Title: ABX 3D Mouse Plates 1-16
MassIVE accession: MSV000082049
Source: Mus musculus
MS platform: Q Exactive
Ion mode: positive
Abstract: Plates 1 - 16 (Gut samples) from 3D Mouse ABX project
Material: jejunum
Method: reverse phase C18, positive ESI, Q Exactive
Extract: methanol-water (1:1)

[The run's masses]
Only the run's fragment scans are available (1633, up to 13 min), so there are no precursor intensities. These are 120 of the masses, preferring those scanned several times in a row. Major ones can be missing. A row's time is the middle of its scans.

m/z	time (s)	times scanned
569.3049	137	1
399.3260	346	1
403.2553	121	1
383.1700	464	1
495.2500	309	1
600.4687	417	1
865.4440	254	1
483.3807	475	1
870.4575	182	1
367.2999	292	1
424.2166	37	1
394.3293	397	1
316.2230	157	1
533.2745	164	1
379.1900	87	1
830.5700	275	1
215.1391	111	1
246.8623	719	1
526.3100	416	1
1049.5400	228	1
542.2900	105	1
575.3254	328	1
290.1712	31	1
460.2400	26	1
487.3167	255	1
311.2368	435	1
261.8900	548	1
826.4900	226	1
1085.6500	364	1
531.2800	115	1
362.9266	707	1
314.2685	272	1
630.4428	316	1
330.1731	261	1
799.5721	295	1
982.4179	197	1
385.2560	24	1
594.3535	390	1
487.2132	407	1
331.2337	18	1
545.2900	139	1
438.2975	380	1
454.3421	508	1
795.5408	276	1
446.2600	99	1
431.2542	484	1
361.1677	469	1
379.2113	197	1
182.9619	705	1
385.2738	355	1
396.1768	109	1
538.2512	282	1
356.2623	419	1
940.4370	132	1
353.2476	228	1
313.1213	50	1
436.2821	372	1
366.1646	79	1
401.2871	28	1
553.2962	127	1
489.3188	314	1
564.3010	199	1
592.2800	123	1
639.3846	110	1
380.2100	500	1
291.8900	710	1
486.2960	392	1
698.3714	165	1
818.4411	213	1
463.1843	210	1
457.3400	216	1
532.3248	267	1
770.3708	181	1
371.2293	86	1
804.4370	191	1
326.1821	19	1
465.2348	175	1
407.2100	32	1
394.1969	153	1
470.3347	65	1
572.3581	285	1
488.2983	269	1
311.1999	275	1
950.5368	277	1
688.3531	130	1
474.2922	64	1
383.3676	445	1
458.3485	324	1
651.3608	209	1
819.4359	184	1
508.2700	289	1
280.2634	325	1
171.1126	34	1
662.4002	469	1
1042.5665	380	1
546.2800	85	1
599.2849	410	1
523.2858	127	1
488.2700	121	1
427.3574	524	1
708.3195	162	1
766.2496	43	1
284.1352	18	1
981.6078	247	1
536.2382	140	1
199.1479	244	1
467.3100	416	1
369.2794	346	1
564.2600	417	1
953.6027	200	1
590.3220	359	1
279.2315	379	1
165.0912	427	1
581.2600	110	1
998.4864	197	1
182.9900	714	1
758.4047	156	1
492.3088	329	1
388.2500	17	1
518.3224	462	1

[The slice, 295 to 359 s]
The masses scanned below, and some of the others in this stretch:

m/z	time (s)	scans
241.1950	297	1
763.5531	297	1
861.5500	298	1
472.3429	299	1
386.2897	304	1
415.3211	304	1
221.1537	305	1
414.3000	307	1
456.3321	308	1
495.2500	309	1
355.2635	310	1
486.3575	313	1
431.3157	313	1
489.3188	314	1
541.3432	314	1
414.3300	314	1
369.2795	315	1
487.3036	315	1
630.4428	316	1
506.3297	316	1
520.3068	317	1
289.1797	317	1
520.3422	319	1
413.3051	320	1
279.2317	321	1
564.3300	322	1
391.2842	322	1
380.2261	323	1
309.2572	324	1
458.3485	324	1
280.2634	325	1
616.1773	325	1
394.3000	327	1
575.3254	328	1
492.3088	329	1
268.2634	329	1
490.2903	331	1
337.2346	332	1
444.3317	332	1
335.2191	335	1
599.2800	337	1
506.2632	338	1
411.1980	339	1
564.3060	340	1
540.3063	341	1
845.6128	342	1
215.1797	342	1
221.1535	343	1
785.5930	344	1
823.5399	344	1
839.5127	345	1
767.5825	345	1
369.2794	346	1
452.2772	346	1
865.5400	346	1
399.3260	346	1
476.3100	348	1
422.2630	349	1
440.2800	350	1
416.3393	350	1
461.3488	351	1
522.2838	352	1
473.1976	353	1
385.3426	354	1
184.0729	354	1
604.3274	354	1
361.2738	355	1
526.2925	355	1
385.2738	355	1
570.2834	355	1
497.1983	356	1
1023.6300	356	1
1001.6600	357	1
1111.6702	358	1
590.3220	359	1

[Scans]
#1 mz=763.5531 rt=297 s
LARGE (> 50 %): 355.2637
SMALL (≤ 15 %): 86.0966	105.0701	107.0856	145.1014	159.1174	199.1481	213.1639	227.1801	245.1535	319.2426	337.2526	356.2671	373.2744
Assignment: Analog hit: *OC1CCC2(C)C(C1)CC(O)C1C2CC(O)C2(C)C(C(C)CCC(=O)O)CCC12 with * = one 22:6 acyl chain | [M+H]+ | delta +44.0262 | +C2H4O. That gives C48H74O7 ([M+H]+). The link is tentative.
Fragment ions:
145.1014 C11H13+
159.1174 C12H15+
199.1481 C15H19+
213.1639 C16H21+
227.1801 C17H23+
245.1535 C16H21O2+
319.2426 C24H31+
337.2526 C24H33O+
355.2637 C24H35O2+
373.2744 C24H37O3+

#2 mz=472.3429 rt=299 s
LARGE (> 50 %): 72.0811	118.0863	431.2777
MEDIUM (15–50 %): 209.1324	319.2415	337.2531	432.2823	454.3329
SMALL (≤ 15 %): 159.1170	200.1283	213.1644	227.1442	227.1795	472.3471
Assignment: Ion formula C29H46NO4+; adduct and structure open. Likely class: Steroids and steroid derivatives.
Fragment ions:
72.0811 C4H10N+
118.0863 C5H12NO2+
159.1170 C12H15+
200.1283 C10H18NO3+
209.1324 C16H17+
213.1644 C16H21+
227.1442 C16H19O+
227.1795 C17H23+
337.2531 C24H33O+ loss of C5H13NO3
454.3329 C29H44NO3+ loss of H2O
472.3471 precursor

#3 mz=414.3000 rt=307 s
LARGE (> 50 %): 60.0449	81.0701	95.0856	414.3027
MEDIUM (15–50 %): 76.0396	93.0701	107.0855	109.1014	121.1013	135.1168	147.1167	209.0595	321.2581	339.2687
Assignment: Ion formula C26H40NO3+; adduct and structure open. Likely class: Steroids and steroid derivatives.
Fragment ions:
60.0449 C2H6NO+
76.0396 C2H6NO2+
81.0701 C6H9+
93.0701 C7H9+
95.0856 C7H11+
107.0855 C8H11+
109.1014 C8H13+
121.1013 C9H13+
135.1168 C10H15+
147.1167 C11H15+
209.0595 C14H9O2+
321.2581 C24H33+ loss of C2H7NO3
339.2687 C24H35O+ loss of C2H5NO2
414.3027 precursor

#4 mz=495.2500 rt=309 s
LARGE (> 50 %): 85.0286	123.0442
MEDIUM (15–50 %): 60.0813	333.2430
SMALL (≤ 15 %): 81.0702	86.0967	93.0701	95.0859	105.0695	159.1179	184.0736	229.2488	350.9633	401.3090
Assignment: Ranked ion formulas (unconfirmed): C28H35N2O6+ 0.20. Low-mass fragments fit 123.0442 C7H7O2+, 86.0967 C5H12N+, 85.0286 C4H5O2+, 60.0813 C3H10N+. Possible markers: 85.0286 (the acylcarnitine marker).

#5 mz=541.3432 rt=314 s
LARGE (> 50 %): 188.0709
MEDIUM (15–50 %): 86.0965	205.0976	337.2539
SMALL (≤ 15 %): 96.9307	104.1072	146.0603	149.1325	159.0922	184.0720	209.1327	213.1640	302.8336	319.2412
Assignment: Ion formula C35H45N2O3+; adduct and structure open. This ion alone may not settle the call.
Fragment ions:
86.0965 C5H12N+
104.1072 C5H14NO+
146.0603 C9H8NO+
149.1325 C11H17+
159.0922 C10H11N2+
188.0709 C11H10NO2+
205.0976 C11H13N2O2+
209.1327 C16H17+
213.1640 C16H21+
319.2412 C24H31+
337.2539 C24H33O+

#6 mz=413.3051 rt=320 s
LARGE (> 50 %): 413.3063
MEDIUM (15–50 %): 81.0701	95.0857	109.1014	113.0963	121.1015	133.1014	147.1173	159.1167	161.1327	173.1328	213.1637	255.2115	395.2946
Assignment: Level 3: related to the [M+H-2H2O]+ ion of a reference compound, CC(C=CC(=O)O)C1CCC2C3C(O)CC4CC(O)CCC4(C)C3CCC12C, with +C3H6O (+58.0419 Da). Ion formula C27H41O3+. Treat the relationship as a lead only.
Fragment ions:
95.0857 C7H11+
109.1014 C8H13+
121.1015 C9H13+
133.1014 C10H13+
147.1173 C11H15+
159.1167 C12H15+
161.1327 C12H17+
173.1328 C13H17+
213.1637 C16H21+
255.2115 C19H27+ loss of C8H14O3
395.2946 C27H39O2+ loss of H2O
413.3063 precursor

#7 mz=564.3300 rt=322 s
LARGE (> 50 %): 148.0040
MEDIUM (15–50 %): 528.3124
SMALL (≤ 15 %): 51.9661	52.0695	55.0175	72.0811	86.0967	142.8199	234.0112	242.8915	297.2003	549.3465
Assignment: C29H51NNaO6S+; most likely C29H51NO6S as [M+Na]+. No structure assigned. Likely class: Steroids and steroid derivatives.
Structure candidates for C29H51NO6S [M+Na]+, most likely first:
3alpha,7alpha-dihydroxy-5beta-cholestan-26-oyl taurine, CC(CCCC(C)C1CCC2C3C(O)CC4CC(O)CCC4(C)C3CCC12C)C(=O)NCCS(=O)(=O)O (10%)
CC(CCCC(C)C1CCC2C3CCC4CC(O)CCC4(C)C3CC(O)C12C)C(=O)NCCS(=O)(=O)O (in silico) (3%)
none of these (87%)
Fragment ions:
55.0175 C3H3O+
72.0811 C4H10N+
86.0967 C5H12N+

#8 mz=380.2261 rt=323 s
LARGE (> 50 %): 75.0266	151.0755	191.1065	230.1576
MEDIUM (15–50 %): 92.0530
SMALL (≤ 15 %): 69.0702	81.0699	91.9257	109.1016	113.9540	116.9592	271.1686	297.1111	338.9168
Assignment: C21H34NO3S+; most likely C21H33NO3S as [M+H]+. No structure assigned.
Structure candidates for C21H33NO3S [M+H]+, most likely first:
CSCCNC(=O)C(C)CCCC1(C)CCc2cc(O)c(C)c(C)c2O1 (in silico) (21%)
none of these (79%)
Fragment ions:
69.0702 C5H9+
75.0266 C3H7S+
81.0699 C6H9+
92.0530 C3H10NS+
109.1016 C8H13+
151.0755 C9H11O2+
191.1065 C12H15O2+ loss of C9H19NOS
230.1576 C12H24NOS+ loss of C9H10O2
271.1686 C18H23O2+

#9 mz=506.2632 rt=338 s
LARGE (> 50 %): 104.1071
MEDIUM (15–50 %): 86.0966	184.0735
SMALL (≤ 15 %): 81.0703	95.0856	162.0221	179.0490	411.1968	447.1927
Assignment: A weak lead: LPC 14:0, C22H46NO7P, [M+K]+. This scan alone may not settle the call.
Fragment ions:
86.0966 C5H12N+
104.1071 C5H14NO+
447.1927 C19H37KO7P+ loss of C3H9N

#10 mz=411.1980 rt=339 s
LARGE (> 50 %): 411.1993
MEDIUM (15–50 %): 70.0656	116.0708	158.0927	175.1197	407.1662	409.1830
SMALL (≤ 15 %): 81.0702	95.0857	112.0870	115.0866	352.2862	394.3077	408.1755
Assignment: Low-mass fragments fit 158.0927 C6H12N3O2+, 116.0708 C5H10NO2+, 115.0866 C5H11N2O+, 112.0870 C5H10N3+, 95.0857 C7H11+, 81.0702 C6H9+, 70.0656 C4H8N+. Possible markers: 70.0656 (proline immonium).

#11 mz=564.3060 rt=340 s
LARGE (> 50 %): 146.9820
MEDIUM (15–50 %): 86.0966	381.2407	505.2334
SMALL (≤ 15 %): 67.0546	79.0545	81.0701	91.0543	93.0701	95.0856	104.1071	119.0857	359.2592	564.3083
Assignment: Probably LPC 20:5, C28H48NO7P, as [M+Na]+.
Fragment ions:
67.0546 C5H7+
79.0545 C6H7+
81.0701 C6H9+
86.0966 C5H12N+
91.0543 C7H7+
93.0701 C7H9+
95.0856 C7H11+
104.1071 C5H14NO+
119.0857 C9H11+
146.9820 C2H5NaO4P+
359.2592 C23H35O3+
505.2334 C25H39NaO7P+ loss of C3H9N
564.3083 precursor

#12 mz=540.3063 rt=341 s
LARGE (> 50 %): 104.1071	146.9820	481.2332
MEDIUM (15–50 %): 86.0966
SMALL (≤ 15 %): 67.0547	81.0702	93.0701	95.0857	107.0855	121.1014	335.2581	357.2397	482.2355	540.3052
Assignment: A weak lead: LPC 18:3, C26H48NO7P, [M+Na]+.
Fragment ions:
67.0547 C5H7+
81.0702 C6H9+
86.0966 C5H12N+
93.0701 C7H9+
95.0857 C7H11+
104.1071 C5H14NO+
107.0855 C8H11+
121.1014 C9H13+
146.9820 C2H5NaO4P+
335.2581 C21H35O3+
481.2332 C23H39NaO7P+ loss of C3H9N
540.3052 precursor

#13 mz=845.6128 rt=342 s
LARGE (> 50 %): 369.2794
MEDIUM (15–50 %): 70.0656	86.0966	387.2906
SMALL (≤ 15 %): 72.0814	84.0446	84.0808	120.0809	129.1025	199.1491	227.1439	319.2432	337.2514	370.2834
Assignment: Low-mass fragments fit 120.0809 C8H10N+, 86.0966 C5H12N+, 84.0808 C5H10N+, 84.0446 C4H6NO+, 72.0814 C4H10N+, 70.0656 C4H8N+. Possible markers: 86.0966 (leucine or isoleucine immonium), 70.0656 (proline immonium).

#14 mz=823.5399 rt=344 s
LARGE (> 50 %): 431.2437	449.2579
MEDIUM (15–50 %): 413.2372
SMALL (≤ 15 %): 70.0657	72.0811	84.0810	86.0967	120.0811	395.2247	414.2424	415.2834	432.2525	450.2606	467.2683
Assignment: Low-mass fragments fit 86.0967 C5H12N+, 72.0811 C4H10N+, 70.0657 C4H8N+.

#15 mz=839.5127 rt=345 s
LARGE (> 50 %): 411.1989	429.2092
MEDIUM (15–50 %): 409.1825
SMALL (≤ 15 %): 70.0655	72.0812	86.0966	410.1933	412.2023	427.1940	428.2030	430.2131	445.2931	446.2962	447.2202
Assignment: Low-mass fragments fit 86.0966 C5H12N+, 70.0655 C4H8N+.

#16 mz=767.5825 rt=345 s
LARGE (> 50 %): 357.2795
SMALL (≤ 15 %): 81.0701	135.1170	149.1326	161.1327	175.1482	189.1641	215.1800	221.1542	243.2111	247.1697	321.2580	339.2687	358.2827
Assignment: [M+H]+ of C48H78O7; a weak lead is CC(CCC(=O)OC1CCC2(C)C(CCC3C2CC(O)C2(C)C(C(C)CCC(=O)O)CCC32)C1)C1CCC2C3CCC4CC(O)CCC4(C)C3CC(O)C12C or something close to it.
Fragment ions:
81.0701 C6H9+
135.1170 C10H15+
149.1326 C11H17+
161.1327 C12H17+
175.1482 C13H19+
189.1641 C14H21+
215.1800 C16H23+
221.1542 C14H21O2+
243.2111 C18H27+
247.1697 C16H23O2+
321.2580 C24H33+
339.2687 C24H35O+
357.2795 C24H37O2+

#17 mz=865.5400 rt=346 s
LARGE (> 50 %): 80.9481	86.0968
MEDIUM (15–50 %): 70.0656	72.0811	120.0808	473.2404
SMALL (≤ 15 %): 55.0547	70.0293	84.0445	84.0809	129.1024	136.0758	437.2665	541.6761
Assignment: Low-mass fragments fit 136.0758 C8H10NO+, 120.0808 C8H10N+, 86.0968 C5H12N+, 84.0809 C5H10N+, 84.0445 C4H6NO+, 72.0811 C4H10N+, 70.0656 C4H8N+, 70.0293 C3H4NO+, 55.0547 C4H7+. Possible markers: 120.0808 (phenylalanine immonium), 86.0968 (leucine or isoleucine immonium), 70.0656 (proline immonium).

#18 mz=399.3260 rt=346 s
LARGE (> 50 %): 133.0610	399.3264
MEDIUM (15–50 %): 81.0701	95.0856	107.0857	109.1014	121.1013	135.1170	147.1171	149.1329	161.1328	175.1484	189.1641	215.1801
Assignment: Ion formula C27H43O2+; adduct and structure open. This scan alone may not settle the call.
Fragment ions:
81.0701 C6H9+
95.0856 C7H11+
107.0857 C8H11+
109.1014 C8H13+
121.1013 C9H13+
135.1170 C10H15+
147.1171 C11H15+
149.1329 C11H17+
161.1328 C12H17+
175.1484 C13H19+
189.1641 C14H21+
215.1801 C16H23+ loss of C11H20O2
399.3264 precursor

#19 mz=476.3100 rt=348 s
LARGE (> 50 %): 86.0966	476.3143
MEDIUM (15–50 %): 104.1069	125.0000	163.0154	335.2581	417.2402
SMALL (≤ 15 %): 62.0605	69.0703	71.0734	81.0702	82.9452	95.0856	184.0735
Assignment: A weak lead: LPC O-14:0, C22H48NO6P, [M+Na]+. This scan alone may not settle the call.
Fragment ions:
62.0605 C2H8NO+
69.0703 C5H9+
81.0702 C6H9+
86.0966 C5H12N+
95.0856 C7H11+
104.1069 C5H14NO+
335.2581 C21H35O3+
476.3143 precursor

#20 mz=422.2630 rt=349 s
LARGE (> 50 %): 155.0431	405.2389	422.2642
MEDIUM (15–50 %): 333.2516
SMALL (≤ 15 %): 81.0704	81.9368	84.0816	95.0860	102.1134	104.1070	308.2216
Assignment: C20H37N3NaO5+; most likely C20H37N3O5 as [M+Na]+. No structure assigned. Likely class: Carboxylic acids and derivatives. This scan alone may not settle the call.
Structure candidates for C20H37N3O5 [M+Na]+, most likely first:
CCCCCCCCCCCCCC(=O)NCC(=O)NC(CC(N)=O)C(=O)O (17%)
none of these (83%)
Fragment ions:
81.0704 C6H9+
84.0816 C5H10N+
95.0860 C7H11+
104.1070 C5H14NO+
155.0431 C4H8N2NaO3+
308.2216 C18H30NO3+ loss of C2H7N2NaO2
333.2516 C18H34N2NaO2+ loss of C2H3NO3
422.2642 precursor

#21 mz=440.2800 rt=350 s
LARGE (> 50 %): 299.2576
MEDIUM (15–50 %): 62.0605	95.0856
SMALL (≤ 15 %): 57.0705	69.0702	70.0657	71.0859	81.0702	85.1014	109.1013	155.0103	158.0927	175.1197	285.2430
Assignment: Low-mass fragments fit 158.0927 C6H12N3O2+, 109.1013 C8H13+, 95.0856 C7H11+, 85.1014 C6H13+, 81.0702 C6H9+, 71.0859 C5H11+, 70.0657 C4H8N+, 69.0702 C5H9+, 62.0605 C2H8NO+, 57.0705 C4H9+.

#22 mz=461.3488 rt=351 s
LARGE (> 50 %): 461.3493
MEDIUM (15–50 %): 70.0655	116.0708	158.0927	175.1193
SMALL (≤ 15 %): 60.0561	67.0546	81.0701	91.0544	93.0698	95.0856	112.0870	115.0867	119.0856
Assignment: Probably FA 20:4 amide of arginine, C26H44N4O3, as [M+H]+.
Fragment ions:
67.0546 C5H7+
70.0655 C4H8N+
81.0701 C6H9+
91.0544 C7H7+
93.0698 C7H9+
95.0856 C7H11+
112.0870 C5H10N3+
115.0867 C5H11N2O+
116.0708 C5H10NO2+
119.0856 C9H11+
158.0927 C6H12N3O2+
175.1193 C6H15N4O2+
461.3493 precursor

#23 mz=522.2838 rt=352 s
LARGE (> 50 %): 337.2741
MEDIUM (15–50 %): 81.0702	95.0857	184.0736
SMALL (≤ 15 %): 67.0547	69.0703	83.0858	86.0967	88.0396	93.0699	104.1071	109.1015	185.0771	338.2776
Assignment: A weak lead: LPS 18:2, C24H44NO9P, [M+H]+.
Fragment ions:
67.0547 C5H7+
69.0703 C5H9+
81.0702 C6H9+
83.0858 C6H11+
86.0967 C5H12N+
88.0396 C3H6NO2+
93.0699 C7H9+
95.0857 C7H11+
104.1071 C5H14NO+
109.1015 C8H13+
184.0736 C5H15NO4P+
337.2741 C21H37O3+ loss of C3H8NO6P

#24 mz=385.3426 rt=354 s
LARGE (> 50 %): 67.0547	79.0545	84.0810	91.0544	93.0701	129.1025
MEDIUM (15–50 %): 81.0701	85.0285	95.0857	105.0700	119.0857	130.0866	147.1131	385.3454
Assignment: [M+H]+ of C22H44N2O3; probably Lys-C16:0, CCCCCCCCCCCCCCCC(=O)NC(CCCCN)C(=O)O or a near isomer. Likely class: Carboxylic acids and derivatives. This scan alone may not settle the call.
Fragment ions:
67.0547 C5H7+
79.0545 C6H7+
81.0701 C6H9+
84.0810 C5H10N+
85.0285 C4H5O2+
91.0544 C7H7+
93.0701 C7H9+
95.0857 C7H11+
105.0700 C8H9+
119.0857 C9H11+
130.0866 C6H12NO2+
147.1131 C6H15N2O2+
385.3454 precursor

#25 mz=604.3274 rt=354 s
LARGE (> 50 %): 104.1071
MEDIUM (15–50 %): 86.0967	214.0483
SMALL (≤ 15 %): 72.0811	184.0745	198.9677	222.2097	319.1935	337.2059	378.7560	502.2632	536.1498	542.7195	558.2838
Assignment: Best ion formula, uncertain: C34H47NNaO7+. This scan alone may not settle the call.
Fragment ions:
72.0811 C4H10N+
86.0967 C5H12N+
104.1071 C5H14NO+
214.0483 C10H9NNaO3+
558.2838 C32H41NNaO6+ loss of C2H6O

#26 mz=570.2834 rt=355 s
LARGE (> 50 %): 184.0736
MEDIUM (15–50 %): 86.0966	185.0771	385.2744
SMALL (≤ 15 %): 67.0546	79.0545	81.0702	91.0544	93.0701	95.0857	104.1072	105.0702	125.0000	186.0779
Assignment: A weak lead: LPS 22:6, C28H44NO9P, [M+H]+. This scan alone may not settle the call.
Fragment ions:
67.0546 C5H7+
79.0545 C6H7+
81.0702 C6H9+
86.0966 C5H12N+
91.0544 C7H7+
93.0701 C7H9+
95.0857 C7H11+
104.1072 C5H14NO+
105.0702 C8H9+
125.0000 C2H6O4P+
184.0736 C5H15NO4P+
385.2744 C25H37O3+ loss of C3H8NO6P

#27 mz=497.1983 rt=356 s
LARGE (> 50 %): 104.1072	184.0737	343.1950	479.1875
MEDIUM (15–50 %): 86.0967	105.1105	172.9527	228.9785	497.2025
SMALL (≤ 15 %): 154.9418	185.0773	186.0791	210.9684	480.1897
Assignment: Losses from the precursor: H2O to 479.1875. Low-mass fragments fit 104.1072 C5H14NO+, 86.0967 C5H12N+. Possible markers: 104.1072 (choline).

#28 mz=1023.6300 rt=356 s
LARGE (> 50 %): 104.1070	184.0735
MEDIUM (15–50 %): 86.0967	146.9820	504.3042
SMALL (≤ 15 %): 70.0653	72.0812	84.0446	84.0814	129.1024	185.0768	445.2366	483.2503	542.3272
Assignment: Low-mass fragments fit 104.1070 C5H14NO+, 86.0967 C5H12N+, 84.0814 C5H10N+, 84.0446 C4H6NO+, 72.0812 C4H10N+, 70.0653 C4H8N+. Possible markers: 104.1070 (choline).

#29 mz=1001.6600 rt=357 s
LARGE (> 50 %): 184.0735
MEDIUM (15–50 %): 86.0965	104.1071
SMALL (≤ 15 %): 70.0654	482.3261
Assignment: Low-mass fragments fit 104.1071 C5H14NO+, 86.0965 C5H12N+, 70.0654 C4H8N+. Possible markers: 104.1071 (choline).

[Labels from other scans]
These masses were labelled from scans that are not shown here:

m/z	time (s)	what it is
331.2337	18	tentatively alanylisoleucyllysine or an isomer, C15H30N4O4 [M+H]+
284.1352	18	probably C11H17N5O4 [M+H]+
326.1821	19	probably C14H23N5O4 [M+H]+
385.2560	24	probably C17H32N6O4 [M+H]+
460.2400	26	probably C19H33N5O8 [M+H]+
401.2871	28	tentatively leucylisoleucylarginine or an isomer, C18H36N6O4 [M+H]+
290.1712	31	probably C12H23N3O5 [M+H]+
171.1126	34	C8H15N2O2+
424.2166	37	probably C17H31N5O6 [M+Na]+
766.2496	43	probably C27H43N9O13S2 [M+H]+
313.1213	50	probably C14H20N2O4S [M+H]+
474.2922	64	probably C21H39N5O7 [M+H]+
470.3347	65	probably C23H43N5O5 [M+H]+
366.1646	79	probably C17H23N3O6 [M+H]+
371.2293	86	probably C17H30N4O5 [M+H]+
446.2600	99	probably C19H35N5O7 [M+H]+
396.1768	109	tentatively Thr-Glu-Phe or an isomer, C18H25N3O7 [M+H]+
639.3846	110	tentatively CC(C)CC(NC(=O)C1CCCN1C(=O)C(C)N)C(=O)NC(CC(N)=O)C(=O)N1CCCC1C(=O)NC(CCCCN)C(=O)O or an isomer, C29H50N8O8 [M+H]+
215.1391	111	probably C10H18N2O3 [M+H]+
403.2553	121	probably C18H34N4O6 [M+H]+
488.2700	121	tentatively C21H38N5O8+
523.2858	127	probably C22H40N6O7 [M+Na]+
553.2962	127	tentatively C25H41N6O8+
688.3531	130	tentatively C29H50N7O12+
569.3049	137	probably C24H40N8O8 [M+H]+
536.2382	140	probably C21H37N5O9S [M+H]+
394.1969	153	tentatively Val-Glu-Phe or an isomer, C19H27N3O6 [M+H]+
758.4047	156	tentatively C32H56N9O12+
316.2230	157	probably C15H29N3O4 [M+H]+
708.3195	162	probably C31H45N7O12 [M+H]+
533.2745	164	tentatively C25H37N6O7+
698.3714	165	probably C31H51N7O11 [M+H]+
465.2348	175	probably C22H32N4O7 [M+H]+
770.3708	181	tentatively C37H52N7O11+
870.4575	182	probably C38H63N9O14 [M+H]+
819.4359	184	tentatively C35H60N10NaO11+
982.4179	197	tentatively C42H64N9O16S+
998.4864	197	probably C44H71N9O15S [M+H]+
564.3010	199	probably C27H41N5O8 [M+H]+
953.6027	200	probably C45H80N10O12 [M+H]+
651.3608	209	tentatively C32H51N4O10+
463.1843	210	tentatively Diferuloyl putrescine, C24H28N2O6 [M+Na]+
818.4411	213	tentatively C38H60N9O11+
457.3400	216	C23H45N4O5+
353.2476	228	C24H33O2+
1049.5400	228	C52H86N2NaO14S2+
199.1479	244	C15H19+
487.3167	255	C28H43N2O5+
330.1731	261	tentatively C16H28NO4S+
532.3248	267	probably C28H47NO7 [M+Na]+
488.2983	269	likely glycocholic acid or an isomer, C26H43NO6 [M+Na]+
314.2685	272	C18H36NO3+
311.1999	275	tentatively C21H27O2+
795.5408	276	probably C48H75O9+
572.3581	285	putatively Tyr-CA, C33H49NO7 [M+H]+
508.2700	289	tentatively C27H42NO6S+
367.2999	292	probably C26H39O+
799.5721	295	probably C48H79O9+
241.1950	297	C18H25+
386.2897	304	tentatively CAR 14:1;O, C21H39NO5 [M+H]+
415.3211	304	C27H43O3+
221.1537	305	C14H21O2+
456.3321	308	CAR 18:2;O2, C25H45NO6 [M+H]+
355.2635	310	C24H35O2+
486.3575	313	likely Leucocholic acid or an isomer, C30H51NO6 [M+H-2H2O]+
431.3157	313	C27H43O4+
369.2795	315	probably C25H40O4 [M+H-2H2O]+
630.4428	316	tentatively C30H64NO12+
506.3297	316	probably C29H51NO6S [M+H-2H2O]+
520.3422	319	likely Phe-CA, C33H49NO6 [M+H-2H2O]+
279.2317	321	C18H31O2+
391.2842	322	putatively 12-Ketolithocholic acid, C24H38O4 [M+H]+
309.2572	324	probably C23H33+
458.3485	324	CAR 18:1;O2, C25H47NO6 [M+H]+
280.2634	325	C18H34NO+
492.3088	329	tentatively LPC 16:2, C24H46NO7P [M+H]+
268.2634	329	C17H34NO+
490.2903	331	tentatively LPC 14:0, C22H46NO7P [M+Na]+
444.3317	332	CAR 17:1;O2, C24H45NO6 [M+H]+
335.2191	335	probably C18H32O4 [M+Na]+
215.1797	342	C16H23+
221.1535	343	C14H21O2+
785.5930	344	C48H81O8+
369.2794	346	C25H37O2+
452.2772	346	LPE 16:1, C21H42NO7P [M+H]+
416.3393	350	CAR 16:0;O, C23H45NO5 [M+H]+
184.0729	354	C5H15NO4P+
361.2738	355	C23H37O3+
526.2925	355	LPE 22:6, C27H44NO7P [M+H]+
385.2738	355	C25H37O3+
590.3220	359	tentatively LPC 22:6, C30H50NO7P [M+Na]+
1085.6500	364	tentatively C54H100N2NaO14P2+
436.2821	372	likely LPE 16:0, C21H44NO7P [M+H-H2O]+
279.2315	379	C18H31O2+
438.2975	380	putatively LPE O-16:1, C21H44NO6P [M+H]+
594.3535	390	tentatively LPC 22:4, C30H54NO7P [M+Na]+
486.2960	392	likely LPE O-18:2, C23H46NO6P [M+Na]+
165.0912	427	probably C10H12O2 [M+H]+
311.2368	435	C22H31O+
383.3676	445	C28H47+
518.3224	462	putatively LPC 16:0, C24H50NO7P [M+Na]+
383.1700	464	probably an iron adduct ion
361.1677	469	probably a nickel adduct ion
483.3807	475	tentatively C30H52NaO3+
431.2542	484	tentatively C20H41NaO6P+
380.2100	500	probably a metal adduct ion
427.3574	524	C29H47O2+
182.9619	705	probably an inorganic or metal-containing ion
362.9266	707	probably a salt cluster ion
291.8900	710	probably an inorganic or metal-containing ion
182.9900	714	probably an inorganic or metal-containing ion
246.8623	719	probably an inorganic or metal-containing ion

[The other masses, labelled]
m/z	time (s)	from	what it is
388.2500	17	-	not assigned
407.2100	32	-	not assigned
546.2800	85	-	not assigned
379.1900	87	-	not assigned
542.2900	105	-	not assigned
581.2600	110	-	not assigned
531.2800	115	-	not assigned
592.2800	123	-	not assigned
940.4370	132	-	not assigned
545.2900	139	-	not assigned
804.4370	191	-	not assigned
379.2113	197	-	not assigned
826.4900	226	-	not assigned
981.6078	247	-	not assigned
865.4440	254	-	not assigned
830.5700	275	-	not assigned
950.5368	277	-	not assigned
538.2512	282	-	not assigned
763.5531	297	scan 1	probably C48H74O7 [M+H]+
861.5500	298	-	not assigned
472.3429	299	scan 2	C29H46NO4+
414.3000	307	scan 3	C26H40NO3+
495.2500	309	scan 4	not assigned
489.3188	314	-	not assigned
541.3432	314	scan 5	probably C35H45N2O3+
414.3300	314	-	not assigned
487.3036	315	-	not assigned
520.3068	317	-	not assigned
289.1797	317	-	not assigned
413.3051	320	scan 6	C27H41O3+
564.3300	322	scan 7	probably C29H51NO6S [M+Na]+
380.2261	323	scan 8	probably C21H33NO3S [M+H]+
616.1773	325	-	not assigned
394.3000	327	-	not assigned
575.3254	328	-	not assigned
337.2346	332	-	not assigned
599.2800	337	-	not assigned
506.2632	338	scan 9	tentatively LPC 14:0, C22H46NO7P [M+K]+
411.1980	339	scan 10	not assigned
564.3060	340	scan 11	likely LPC 20:5, C28H48NO7P [M+Na]+
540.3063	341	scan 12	tentatively LPC 18:3, C26H48NO7P [M+Na]+
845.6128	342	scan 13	not assigned
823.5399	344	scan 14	not assigned
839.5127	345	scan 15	not assigned
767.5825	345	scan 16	tentatively CC(CCC(=O)OC1CCC2(C)C(CCC3C2CC(O)C2(C)C(C(C)CCC(=O)O)CCC32)C1)C1CCC2C3CCC4CC(O)CCC4(C)C3CC(O)C12C or an isomer, C48H78O7 [M+H]+
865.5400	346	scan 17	not assigned
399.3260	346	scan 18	probably C27H43O2+
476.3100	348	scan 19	tentatively LPC O-14:0, C22H48NO6P [M+Na]+
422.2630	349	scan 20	probably C20H37N3O5 [M+Na]+
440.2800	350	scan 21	not assigned
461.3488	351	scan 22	likely FA 20:4 amide of arginine, C26H44N4O3 [M+H]+
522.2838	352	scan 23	tentatively LPS 18:2, C24H44NO9P [M+H]+
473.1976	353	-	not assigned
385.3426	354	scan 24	likely Lys-C16:0 or an isomer, C22H44N2O3 [M+H]+
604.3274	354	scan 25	tentatively C34H47NNaO7+
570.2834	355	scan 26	tentatively LPS 22:6, C28H44NO9P [M+H]+
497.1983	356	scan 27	not assigned
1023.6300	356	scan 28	not assigned
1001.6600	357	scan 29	not assigned
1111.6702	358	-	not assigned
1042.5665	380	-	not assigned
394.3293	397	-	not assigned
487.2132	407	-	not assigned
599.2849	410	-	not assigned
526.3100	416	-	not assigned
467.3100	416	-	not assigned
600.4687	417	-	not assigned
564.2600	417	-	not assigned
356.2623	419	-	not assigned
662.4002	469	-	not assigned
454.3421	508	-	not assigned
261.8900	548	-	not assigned